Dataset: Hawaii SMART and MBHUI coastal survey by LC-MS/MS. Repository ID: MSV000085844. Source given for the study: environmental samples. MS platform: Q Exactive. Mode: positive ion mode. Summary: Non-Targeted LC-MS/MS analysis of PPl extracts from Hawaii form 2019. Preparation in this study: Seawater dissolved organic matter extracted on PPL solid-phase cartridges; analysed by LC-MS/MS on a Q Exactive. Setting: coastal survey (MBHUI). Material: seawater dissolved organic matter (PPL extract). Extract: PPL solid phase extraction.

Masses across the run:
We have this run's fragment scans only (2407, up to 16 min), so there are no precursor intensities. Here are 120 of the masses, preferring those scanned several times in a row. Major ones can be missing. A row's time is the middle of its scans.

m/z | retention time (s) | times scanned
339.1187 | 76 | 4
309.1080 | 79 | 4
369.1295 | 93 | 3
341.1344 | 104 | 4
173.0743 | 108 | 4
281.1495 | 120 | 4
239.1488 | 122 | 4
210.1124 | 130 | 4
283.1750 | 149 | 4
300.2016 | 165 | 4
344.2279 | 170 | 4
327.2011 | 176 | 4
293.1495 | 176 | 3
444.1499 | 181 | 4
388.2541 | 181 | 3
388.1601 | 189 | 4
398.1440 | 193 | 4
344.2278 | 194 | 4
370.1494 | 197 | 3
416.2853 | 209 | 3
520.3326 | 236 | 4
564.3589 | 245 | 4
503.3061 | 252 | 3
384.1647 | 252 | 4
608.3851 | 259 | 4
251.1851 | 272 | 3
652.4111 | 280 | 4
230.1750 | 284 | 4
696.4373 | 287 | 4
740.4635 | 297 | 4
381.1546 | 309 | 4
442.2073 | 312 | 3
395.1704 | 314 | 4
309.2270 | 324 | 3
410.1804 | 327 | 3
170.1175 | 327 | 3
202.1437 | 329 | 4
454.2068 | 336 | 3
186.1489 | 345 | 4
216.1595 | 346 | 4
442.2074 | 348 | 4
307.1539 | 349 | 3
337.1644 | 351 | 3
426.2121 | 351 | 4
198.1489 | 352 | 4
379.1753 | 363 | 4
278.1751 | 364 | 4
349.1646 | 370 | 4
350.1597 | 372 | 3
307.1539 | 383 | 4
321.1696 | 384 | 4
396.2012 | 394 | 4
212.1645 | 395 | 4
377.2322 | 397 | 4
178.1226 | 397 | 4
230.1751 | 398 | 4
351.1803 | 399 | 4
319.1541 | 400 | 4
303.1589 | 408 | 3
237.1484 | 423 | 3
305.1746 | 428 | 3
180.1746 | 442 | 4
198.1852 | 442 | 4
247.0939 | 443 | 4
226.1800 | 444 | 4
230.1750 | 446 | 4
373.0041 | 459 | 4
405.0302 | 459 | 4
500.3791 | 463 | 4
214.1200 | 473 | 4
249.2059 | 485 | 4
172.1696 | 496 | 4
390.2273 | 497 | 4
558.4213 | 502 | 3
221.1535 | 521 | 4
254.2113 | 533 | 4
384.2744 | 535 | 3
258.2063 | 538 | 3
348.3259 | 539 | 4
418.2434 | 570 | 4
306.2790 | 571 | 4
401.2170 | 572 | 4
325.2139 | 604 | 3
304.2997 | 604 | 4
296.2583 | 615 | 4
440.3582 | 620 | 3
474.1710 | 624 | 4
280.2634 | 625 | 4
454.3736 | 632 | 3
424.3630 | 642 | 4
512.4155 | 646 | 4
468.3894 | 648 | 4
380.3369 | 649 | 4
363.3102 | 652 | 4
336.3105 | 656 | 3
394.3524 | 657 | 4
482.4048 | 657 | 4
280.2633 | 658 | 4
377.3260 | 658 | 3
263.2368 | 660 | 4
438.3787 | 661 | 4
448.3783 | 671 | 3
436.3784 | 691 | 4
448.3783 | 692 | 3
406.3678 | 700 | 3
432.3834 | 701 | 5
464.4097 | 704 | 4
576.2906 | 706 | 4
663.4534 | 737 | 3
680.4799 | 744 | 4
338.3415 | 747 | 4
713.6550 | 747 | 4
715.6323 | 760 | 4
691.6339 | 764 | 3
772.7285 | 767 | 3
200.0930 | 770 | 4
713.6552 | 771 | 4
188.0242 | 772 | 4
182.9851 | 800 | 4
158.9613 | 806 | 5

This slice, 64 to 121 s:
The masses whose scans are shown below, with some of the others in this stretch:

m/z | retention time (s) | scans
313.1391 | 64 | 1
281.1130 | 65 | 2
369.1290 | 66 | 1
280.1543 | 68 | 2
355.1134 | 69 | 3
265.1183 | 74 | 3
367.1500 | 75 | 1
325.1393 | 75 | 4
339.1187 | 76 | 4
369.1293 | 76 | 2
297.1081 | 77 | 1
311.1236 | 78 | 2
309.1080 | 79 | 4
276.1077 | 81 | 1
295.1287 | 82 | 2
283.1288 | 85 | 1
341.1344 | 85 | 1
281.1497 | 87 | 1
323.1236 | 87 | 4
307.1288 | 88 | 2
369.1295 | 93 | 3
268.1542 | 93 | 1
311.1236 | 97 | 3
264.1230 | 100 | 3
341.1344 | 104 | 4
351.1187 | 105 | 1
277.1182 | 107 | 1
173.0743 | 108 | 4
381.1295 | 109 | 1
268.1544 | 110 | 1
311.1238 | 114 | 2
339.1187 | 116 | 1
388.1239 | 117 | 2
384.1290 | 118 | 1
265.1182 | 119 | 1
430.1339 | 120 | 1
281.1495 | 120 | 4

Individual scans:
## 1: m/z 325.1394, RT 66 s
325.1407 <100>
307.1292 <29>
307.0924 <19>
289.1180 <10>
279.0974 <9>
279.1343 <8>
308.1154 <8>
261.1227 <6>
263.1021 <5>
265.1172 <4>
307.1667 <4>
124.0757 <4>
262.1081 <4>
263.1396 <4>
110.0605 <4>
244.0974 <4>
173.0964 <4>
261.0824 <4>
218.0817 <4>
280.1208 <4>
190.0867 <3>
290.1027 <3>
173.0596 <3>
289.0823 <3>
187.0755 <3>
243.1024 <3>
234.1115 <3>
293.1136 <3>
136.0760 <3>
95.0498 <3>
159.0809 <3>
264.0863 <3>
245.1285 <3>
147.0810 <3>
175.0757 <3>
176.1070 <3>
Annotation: Ion C15H21N2O6+, likely [M+H]+ of C15H20N2O6; structure open.

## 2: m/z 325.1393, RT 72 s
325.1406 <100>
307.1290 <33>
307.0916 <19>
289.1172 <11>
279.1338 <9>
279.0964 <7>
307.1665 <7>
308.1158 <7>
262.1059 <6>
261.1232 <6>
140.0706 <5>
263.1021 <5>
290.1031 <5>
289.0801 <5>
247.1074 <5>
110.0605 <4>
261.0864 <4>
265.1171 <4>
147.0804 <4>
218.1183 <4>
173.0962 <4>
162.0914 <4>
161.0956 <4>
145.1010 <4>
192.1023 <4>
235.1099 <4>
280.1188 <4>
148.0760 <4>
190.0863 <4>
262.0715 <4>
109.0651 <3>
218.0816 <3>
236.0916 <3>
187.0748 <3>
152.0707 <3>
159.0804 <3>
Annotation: The ion is C15H21N2O6+.
Peak formulas, by exact mass:
109.0651 C7H9O+
110.0605 C6H8NO+
140.0706 C7H10NO2+
145.1010 C11H13+
147.0804 C10H11O+
148.0760 C9H10NO+
152.0707 C8H10NO2+
159.0804 C11H11O+
161.0956 C11H13O+
162.0914 C10H12NO+
173.0962 C12H13O+
190.0863 C11H12NO2+
192.1023 C11H14NO2+
218.0816 C12H12NO3+
218.1183 C13H16NO2+
236.0916 C12H14NO4+
261.1232 C14H17N2O3+
262.0715 C13H12NO5+
279.1338 C14H19N2O4+
280.1188 C14H18NO5+
290.1031 C15H16NO5+
307.1290 C15H19N2O5+
325.1406 C15H21N2O6+ (precursor)

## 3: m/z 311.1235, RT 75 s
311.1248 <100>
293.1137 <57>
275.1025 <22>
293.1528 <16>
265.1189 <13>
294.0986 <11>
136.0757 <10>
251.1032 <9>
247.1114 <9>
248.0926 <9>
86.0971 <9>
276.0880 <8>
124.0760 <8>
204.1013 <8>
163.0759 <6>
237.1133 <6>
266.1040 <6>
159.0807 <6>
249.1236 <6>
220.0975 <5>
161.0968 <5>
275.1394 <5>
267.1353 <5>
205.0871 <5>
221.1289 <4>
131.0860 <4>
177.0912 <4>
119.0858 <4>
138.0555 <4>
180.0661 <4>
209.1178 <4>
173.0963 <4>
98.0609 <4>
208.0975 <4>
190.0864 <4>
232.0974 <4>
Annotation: Ion C14H19N2O6+, likely [M+H]+ of C14H18N2O6; structure open.
Peak formulas, by exact mass:
86.0971 C5H12N+
98.0609 C5H8NO+
119.0858 C9H11+
124.0760 C7H10NO+
131.0860 C10H11+
136.0757 C8H10NO+
138.0555 C7H8NO2+
159.0807 C11H11O+
161.0968 C11H13O+
163.0759 C10H11O2+
173.0963 C12H13O+
177.0912 C11H13O2+
180.0661 C9H10NO3+
190.0864 C11H12NO2+
205.0871 C12H13O3+
208.0975 C11H14NO3+
209.1178 C12H17O3+
220.0975 C12H14NO3+
221.1289 C12H17N2O2+
232.0974 C13H14NO3+
237.1133 C13H17O4+
248.0926 C13H14NO4+
249.1236 C13H17N2O3+
251.1032 C12H15N2O4+
265.1189 C13H17N2O4+
266.1040 C13H16NO5+
267.1353 C13H19N2O4+
275.1025 C14H15N2O4+
276.0880 C14H14NO5+
293.1137 C14H17N2O5+
294.0986 C14H16NO6+
311.1248 C14H19N2O6+ (precursor)

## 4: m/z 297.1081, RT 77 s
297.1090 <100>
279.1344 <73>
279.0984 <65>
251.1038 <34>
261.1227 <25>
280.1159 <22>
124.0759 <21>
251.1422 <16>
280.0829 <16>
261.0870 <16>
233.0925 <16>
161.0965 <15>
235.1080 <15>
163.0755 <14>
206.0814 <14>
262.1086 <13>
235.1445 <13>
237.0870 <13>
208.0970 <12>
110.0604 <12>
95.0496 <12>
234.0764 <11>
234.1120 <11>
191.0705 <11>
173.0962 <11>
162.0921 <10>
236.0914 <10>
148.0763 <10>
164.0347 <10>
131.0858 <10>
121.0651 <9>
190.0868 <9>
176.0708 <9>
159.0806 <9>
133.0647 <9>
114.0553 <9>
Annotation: Ion C13H17N2O6+, likely [M+H]+ of C13H16N2O6; structure open.
Peak formulas, by exact mass:
95.0496 C6H7O+
110.0604 C6H8NO+
114.0553 C5H8NO2+
121.0651 C8H9O+
124.0759 C7H10NO+
131.0858 C10H11+
133.0647 C9H9O+
148.0763 C9H10NO+
159.0806 C11H11O+
161.0965 C11H13O+
162.0921 C10H12NO+
163.0755 C10H11O2+
164.0347 C8H6NO3+
173.0962 C12H13O+
176.0708 C10H10NO2+
190.0868 C11H12NO2+
191.0705 C11H11O3+
206.0814 C11H12NO3+
208.0970 C11H14NO3+
233.0925 C12H13N2O3+
234.0764 C12H12NO4+
235.1080 C12H15N2O3+
237.0870 C11H13N2O4+
251.1038 C12H15N2O4+
261.0870 C13H13N2O4+
279.0984 C13H15N2O5+
280.0829 C13H14NO6+
297.1090 C13H17N2O6+ (precursor)

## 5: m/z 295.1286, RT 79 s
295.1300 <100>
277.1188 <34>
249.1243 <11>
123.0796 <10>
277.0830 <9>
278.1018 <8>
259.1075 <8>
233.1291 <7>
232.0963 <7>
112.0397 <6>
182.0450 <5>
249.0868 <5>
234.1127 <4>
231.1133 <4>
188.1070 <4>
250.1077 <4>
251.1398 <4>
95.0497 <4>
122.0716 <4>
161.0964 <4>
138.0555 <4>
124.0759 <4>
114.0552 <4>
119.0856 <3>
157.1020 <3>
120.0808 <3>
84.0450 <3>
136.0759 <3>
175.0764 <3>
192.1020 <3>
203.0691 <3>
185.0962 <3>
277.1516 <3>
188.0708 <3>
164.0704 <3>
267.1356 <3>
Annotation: The ion is C14H19N2O5+.
Peak formulas, by exact mass:
84.0450 C4H6NO+
95.0497 C6H7O+
112.0397 C5H6NO2+
114.0552 C5H8NO2+
119.0856 C9H11+
120.0808 C8H10N+
124.0759 C7H10NO+
136.0759 C8H10NO+
138.0555 C7H8NO2+
157.1020 C12H13+
161.0964 C11H13O+
164.0704 C9H10NO2+
175.0764 C11H11O2+
182.0450 C8H8NO4+
185.0962 C13H13O+
188.0708 C11H10NO2+
188.1070 C12H14NO+
192.1020 C11H14NO2+
231.1133 C13H15N2O2+
233.1291 C13H17N2O2+
234.1127 C13H16NO3+
249.0868 C12H13N2O4+
249.1243 C13H17N2O3+
250.1077 C13H16NO4+
251.1398 C13H19N2O3+
259.1075 C14H15N2O3+
267.1356 C13H19N2O4+
277.1188 C14H17N2O4+
295.1300 C14H19N2O5+ (precursor)

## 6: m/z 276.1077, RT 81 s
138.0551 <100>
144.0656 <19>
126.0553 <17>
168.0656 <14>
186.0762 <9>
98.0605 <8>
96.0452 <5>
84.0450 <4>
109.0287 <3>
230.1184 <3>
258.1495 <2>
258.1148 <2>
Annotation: The ion is C11H18NO7+. Class: Organooxygen compounds.
Peak formulas, by exact mass:
96.0452 C5H6NO+
98.0605 C5H8NO+
126.0553 C6H8NO2+
138.0551 C7H8NO2+
144.0656 C6H10NO3+
168.0656 C8H10NO3+
186.0762 C8H12NO4+

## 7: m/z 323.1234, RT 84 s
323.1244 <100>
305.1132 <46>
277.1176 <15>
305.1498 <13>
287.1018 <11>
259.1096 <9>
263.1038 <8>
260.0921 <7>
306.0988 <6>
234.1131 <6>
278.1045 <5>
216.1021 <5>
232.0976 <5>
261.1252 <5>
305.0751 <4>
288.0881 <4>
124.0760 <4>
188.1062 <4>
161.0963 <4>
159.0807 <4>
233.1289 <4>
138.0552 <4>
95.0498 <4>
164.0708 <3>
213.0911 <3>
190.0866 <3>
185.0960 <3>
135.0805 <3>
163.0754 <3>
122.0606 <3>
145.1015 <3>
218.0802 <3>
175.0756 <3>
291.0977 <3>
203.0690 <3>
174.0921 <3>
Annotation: The ion is C15H19N2O6+.
Peak formulas, by exact mass:
95.0498 C6H7O+
122.0606 C7H8NO+
124.0760 C7H10NO+
135.0805 C9H11O+
138.0552 C7H8NO2+
145.1015 C11H13+
159.0807 C11H11O+
161.0963 C11H13O+
163.0754 C10H11O2+
164.0708 C9H10NO2+
174.0921 C11H12NO+
175.0756 C11H11O2+
185.0960 C13H13O+
190.0866 C11H12NO2+
213.0911 C14H13O2+
216.1021 C13H14NO2+
232.0976 C13H14NO3+
233.1289 C13H17N2O2+
234.1131 C13H16NO3+
260.0921 C14H14NO4+
263.1038 C13H15N2O4+
288.0881 C15H14NO5+
291.0977 C14H15N2O5+
305.1132 C15H17N2O5+
306.0988 C15H16NO6+
323.1244 C15H19N2O6+ (precursor)

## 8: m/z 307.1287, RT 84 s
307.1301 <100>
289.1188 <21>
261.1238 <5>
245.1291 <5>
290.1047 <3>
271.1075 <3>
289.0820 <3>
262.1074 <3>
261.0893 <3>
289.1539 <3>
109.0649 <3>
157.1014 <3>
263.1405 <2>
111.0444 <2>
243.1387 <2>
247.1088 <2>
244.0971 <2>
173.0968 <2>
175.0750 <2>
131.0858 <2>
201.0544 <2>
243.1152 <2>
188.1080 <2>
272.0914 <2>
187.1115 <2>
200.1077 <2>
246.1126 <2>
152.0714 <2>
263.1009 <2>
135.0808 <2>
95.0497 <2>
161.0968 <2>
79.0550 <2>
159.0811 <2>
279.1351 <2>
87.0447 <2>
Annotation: The ion is C15H19N2O5+.
Peak formulas, by exact mass:
79.0550 C6H7+
87.0447 C4H7O2+
95.0497 C6H7O+
109.0649 C7H9O+
111.0444 C6H7O2+
131.0858 C10H11+
135.0808 C9H11O+
152.0714 C8H10NO2+
157.1014 C12H13+
159.0811 C11H11O+
161.0968 C11H13O+
173.0968 C12H13O+
175.0750 C11H11O2+
187.1115 C13H15O+
188.1080 C12H14NO+
200.1077 C13H14NO+
201.0544 C12H9O3+
244.0971 C14H14NO3+
245.1291 C14H17N2O2+
246.1126 C14H16NO3+
247.1088 C13H15N2O3+
261.1238 C14H17N2O3+
262.1074 C14H16NO4+
263.1405 C14H19N2O3+
279.1351 C14H19N2O4+
289.1188 C15H17N2O4+
307.1301 C15H19N2O5+ (precursor)

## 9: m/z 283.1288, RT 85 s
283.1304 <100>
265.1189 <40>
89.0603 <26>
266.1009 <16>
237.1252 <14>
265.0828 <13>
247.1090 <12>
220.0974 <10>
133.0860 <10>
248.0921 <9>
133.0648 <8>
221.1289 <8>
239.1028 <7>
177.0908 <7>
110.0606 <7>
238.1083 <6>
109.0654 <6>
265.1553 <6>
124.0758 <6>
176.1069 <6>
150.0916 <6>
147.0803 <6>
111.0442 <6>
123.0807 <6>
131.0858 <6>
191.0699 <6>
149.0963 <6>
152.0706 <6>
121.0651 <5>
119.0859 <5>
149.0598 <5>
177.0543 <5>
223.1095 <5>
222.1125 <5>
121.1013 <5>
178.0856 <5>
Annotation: The ion is C13H19N2O5+.
Peak formulas, by exact mass:
89.0603 C4H9O2+
109.0654 C7H9O+
110.0606 C6H8NO+
111.0442 C6H7O2+
119.0859 C9H11+
121.0651 C8H9O+
121.1013 C9H13+
123.0807 C8H11O+
124.0758 C7H10NO+
131.0858 C10H11+
133.0648 C9H9O+
133.0860 C6H13O3+
147.0803 C10H11O+
149.0598 C9H9O2+
149.0963 C10H13O+
150.0916 C9H12NO+
152.0706 C8H10NO2+
176.1069 C11H14NO+
177.0543 C10H9O3+
177.0908 C11H13O2+
191.0699 C11H11O3+
220.0974 C12H14NO3+
221.1289 C12H17N2O2+
222.1125 C12H16NO3+
238.1083 C12H16NO4+
239.1028 C11H15N2O4+
247.1090 C13H15N2O3+
248.0921 C13H14NO4+
265.1189 C13H17N2O4+
283.1304 C13H19N2O5+ (precursor)

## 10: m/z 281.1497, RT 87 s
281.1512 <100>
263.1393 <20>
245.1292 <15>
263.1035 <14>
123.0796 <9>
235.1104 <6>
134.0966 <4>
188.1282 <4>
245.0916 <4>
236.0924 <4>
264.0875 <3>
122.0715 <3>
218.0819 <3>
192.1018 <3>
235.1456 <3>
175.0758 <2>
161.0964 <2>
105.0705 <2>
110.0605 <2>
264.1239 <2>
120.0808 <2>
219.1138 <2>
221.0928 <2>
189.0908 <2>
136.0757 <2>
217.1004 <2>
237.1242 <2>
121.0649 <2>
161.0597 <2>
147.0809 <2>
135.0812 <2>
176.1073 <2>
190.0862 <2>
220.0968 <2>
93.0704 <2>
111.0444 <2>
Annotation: The ion is C14H21N2O4+.
Peak formulas, by exact mass:
93.0704 C7H9+
105.0705 C8H9+
110.0605 C6H8NO+
111.0444 C6H7O2+
120.0808 C8H10N+
121.0649 C8H9O+
134.0966 C9H12N+
135.0812 C9H11O+
136.0757 C8H10NO+
147.0809 C10H11O+
161.0597 C10H9O2+
161.0964 C11H13O+
175.0758 C11H11O2+
176.1073 C11H14NO+
188.1282 C9H18NO3+
189.0908 C12H13O2+
190.0862 C11H12NO2+
192.1018 C11H14NO2+
218.0819 C12H12NO3+
219.1138 C12H15N2O2+
220.0968 C12H14NO3+
221.0928 C11H13N2O3+
235.1456 C13H19N2O2+
236.0924 C12H14NO4+
237.1242 C12H17N2O3+
245.1292 C14H17N2O2+
263.1393 C14H19N2O3+
264.1239 C14H18NO4+
281.1512 C14H21N2O4+ (precursor)

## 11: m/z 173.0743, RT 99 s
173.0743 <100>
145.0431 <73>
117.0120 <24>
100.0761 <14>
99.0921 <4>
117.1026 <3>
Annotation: Ion C7H13N2OS+, likely [M+H]+ of C7H12N2OS; structure open.
Peak formulas, by exact mass:
99.0921 C5H11N2+
100.0761 C5H10NO+
117.0120 C3H5N2OS+
145.0431 C5H9N2OS+
173.0743 C7H13N2OS+ (precursor)
Chance of each structure for C7H12N2OS [M+H]+:
3-ethyl-2-ethylimino-1,3-thiazolidin-4-one, CCN=C1SCC(=O)N1CC: 13%
1,3-diethyl-2-sulfanylideneimidazolidin-4-one, CCN1CC(=O)N(CC)C1=S: 9%
other: 78%

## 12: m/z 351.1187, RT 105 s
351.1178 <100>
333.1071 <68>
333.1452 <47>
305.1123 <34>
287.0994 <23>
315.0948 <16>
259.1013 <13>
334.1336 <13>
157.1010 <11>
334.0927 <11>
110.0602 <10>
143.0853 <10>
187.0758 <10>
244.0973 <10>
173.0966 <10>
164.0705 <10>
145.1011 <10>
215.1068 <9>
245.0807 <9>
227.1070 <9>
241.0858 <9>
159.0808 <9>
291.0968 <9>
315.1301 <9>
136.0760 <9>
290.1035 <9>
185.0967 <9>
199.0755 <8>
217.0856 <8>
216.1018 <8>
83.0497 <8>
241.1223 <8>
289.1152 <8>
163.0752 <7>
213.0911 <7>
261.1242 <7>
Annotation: Tentative composition C16H19N2O7+. Another ion of the same compound would help confirm this.

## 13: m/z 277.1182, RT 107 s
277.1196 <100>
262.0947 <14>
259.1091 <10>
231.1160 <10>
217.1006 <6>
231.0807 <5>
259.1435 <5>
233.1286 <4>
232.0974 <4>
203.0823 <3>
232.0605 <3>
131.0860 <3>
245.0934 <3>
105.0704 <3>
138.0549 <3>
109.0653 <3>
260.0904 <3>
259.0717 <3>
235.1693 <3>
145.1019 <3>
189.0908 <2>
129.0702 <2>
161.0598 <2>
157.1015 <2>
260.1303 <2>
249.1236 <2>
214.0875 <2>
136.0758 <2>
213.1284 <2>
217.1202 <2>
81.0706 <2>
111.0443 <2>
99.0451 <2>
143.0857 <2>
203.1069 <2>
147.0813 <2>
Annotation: Ion C14H17N2O4+, likely [M+H]+ of C14H16N2O4; structure open.
Peak formulas, by exact mass:
81.0706 C6H9+
99.0451 C5H7O2+
105.0704 C8H9+
109.0653 C7H9O+
111.0443 C6H7O2+
129.0702 C10H9+
131.0860 C10H11+
136.0758 C8H10NO+
138.0549 C7H8NO2+
143.0857 C11H11+
145.1019 C11H13+
147.0813 C10H11O+
157.1015 C12H13+
161.0598 C10H9O2+
189.0908 C12H13O2+
203.0823 C11H11N2O2+
203.1069 C13H15O2+
214.0875 C13H12NO2+
232.0605 C12H10NO4+
232.0974 C13H14NO3+
233.1286 C13H17N2O2+
245.0934 C13H13N2O3+
249.1236 C13H17N2O3+
259.1091 C14H15N2O3+
262.0947 C13H14N2O4+•
277.1196 C14H17N2O4+ (precursor)

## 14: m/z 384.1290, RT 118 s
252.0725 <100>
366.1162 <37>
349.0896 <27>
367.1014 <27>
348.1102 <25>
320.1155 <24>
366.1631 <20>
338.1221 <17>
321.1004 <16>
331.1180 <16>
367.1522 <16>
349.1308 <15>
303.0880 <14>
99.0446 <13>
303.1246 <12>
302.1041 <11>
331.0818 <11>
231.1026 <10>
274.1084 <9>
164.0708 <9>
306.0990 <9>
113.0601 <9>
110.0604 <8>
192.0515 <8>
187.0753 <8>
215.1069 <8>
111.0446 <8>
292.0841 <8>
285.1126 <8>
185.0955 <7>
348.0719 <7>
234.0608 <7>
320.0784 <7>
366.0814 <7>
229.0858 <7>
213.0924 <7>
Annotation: The ion is C17H22NO9+.

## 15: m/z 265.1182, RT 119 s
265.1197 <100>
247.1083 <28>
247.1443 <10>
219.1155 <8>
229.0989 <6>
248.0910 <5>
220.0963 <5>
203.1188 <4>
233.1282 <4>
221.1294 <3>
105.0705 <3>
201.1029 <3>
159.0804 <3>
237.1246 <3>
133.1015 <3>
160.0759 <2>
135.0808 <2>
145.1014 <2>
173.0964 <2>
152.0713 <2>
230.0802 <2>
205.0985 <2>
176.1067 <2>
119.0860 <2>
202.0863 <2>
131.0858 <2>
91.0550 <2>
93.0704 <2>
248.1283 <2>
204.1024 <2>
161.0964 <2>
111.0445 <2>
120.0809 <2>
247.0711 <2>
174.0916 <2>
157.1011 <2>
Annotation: The ion is C13H17N2O4+.
Peak formulas, by exact mass:
91.0550 C7H7+
93.0704 C7H9+
105.0705 C8H9+
111.0445 C6H7O2+
119.0860 C9H11+
120.0809 C8H10N+
131.0858 C10H11+
133.1015 C10H13+
135.0808 C9H11O+
145.1014 C11H13+
152.0713 C8H10NO2+
157.1011 C12H13+
159.0804 C11H11O+
160.0759 C10H10NO+
161.0964 C11H13O+
173.0964 C12H13O+
174.0916 C11H12NO+
176.1067 C11H14NO+
201.1029 C12H13N2O+
202.0863 C12H12NO2+
203.1188 C12H15N2O+
204.1024 C12H14NO2+
205.0985 C11H13N2O2+
221.1294 C12H17N2O2+
237.1246 C12H17N2O3+
247.1083 C13H15N2O3+
265.1197 C13H17N2O4+ (precursor)

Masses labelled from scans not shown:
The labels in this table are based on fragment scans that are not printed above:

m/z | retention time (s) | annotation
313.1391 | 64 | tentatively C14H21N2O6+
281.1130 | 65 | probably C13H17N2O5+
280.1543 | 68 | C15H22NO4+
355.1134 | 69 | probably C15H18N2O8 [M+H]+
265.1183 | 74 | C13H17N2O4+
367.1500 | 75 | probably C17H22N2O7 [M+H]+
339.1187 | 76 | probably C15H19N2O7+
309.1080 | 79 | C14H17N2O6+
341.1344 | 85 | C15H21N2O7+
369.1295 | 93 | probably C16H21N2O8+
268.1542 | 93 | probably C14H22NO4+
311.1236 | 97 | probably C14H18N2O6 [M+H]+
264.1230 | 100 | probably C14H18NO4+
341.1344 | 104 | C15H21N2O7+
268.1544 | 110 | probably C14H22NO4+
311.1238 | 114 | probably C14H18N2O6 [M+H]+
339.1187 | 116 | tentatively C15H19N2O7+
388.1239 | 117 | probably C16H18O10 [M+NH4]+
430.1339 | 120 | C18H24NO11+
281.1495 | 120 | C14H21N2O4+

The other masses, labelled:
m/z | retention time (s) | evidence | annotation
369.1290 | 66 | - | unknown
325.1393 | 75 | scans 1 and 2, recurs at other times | probably C15H20N2O6 [M+H]+ (perhaps background, or a peak's tail)
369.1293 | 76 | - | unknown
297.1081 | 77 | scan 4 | probably C13H16N2O6 [M+H]+
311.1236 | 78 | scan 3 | probably C14H18N2O6 [M+H]+
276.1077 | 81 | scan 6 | C11H18NO7+
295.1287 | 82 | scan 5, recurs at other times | C14H19N2O5+ (perhaps background, or a peak's tail)
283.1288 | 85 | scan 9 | C13H19N2O5+
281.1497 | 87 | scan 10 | C14H21N2O4+
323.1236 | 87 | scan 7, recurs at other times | C15H19N2O6+ (perhaps background, or a peak's tail)
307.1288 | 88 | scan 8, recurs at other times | C15H19N2O5+ (perhaps background, or a peak's tail)
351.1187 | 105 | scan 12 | tentatively C16H19N2O7+
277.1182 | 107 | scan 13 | probably C14H16N2O4 [M+H]+
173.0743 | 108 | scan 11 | probably C7H12N2OS [M+H]+
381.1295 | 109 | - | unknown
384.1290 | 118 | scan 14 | probably C17H22NO9+
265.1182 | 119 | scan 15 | C13H17N2O4+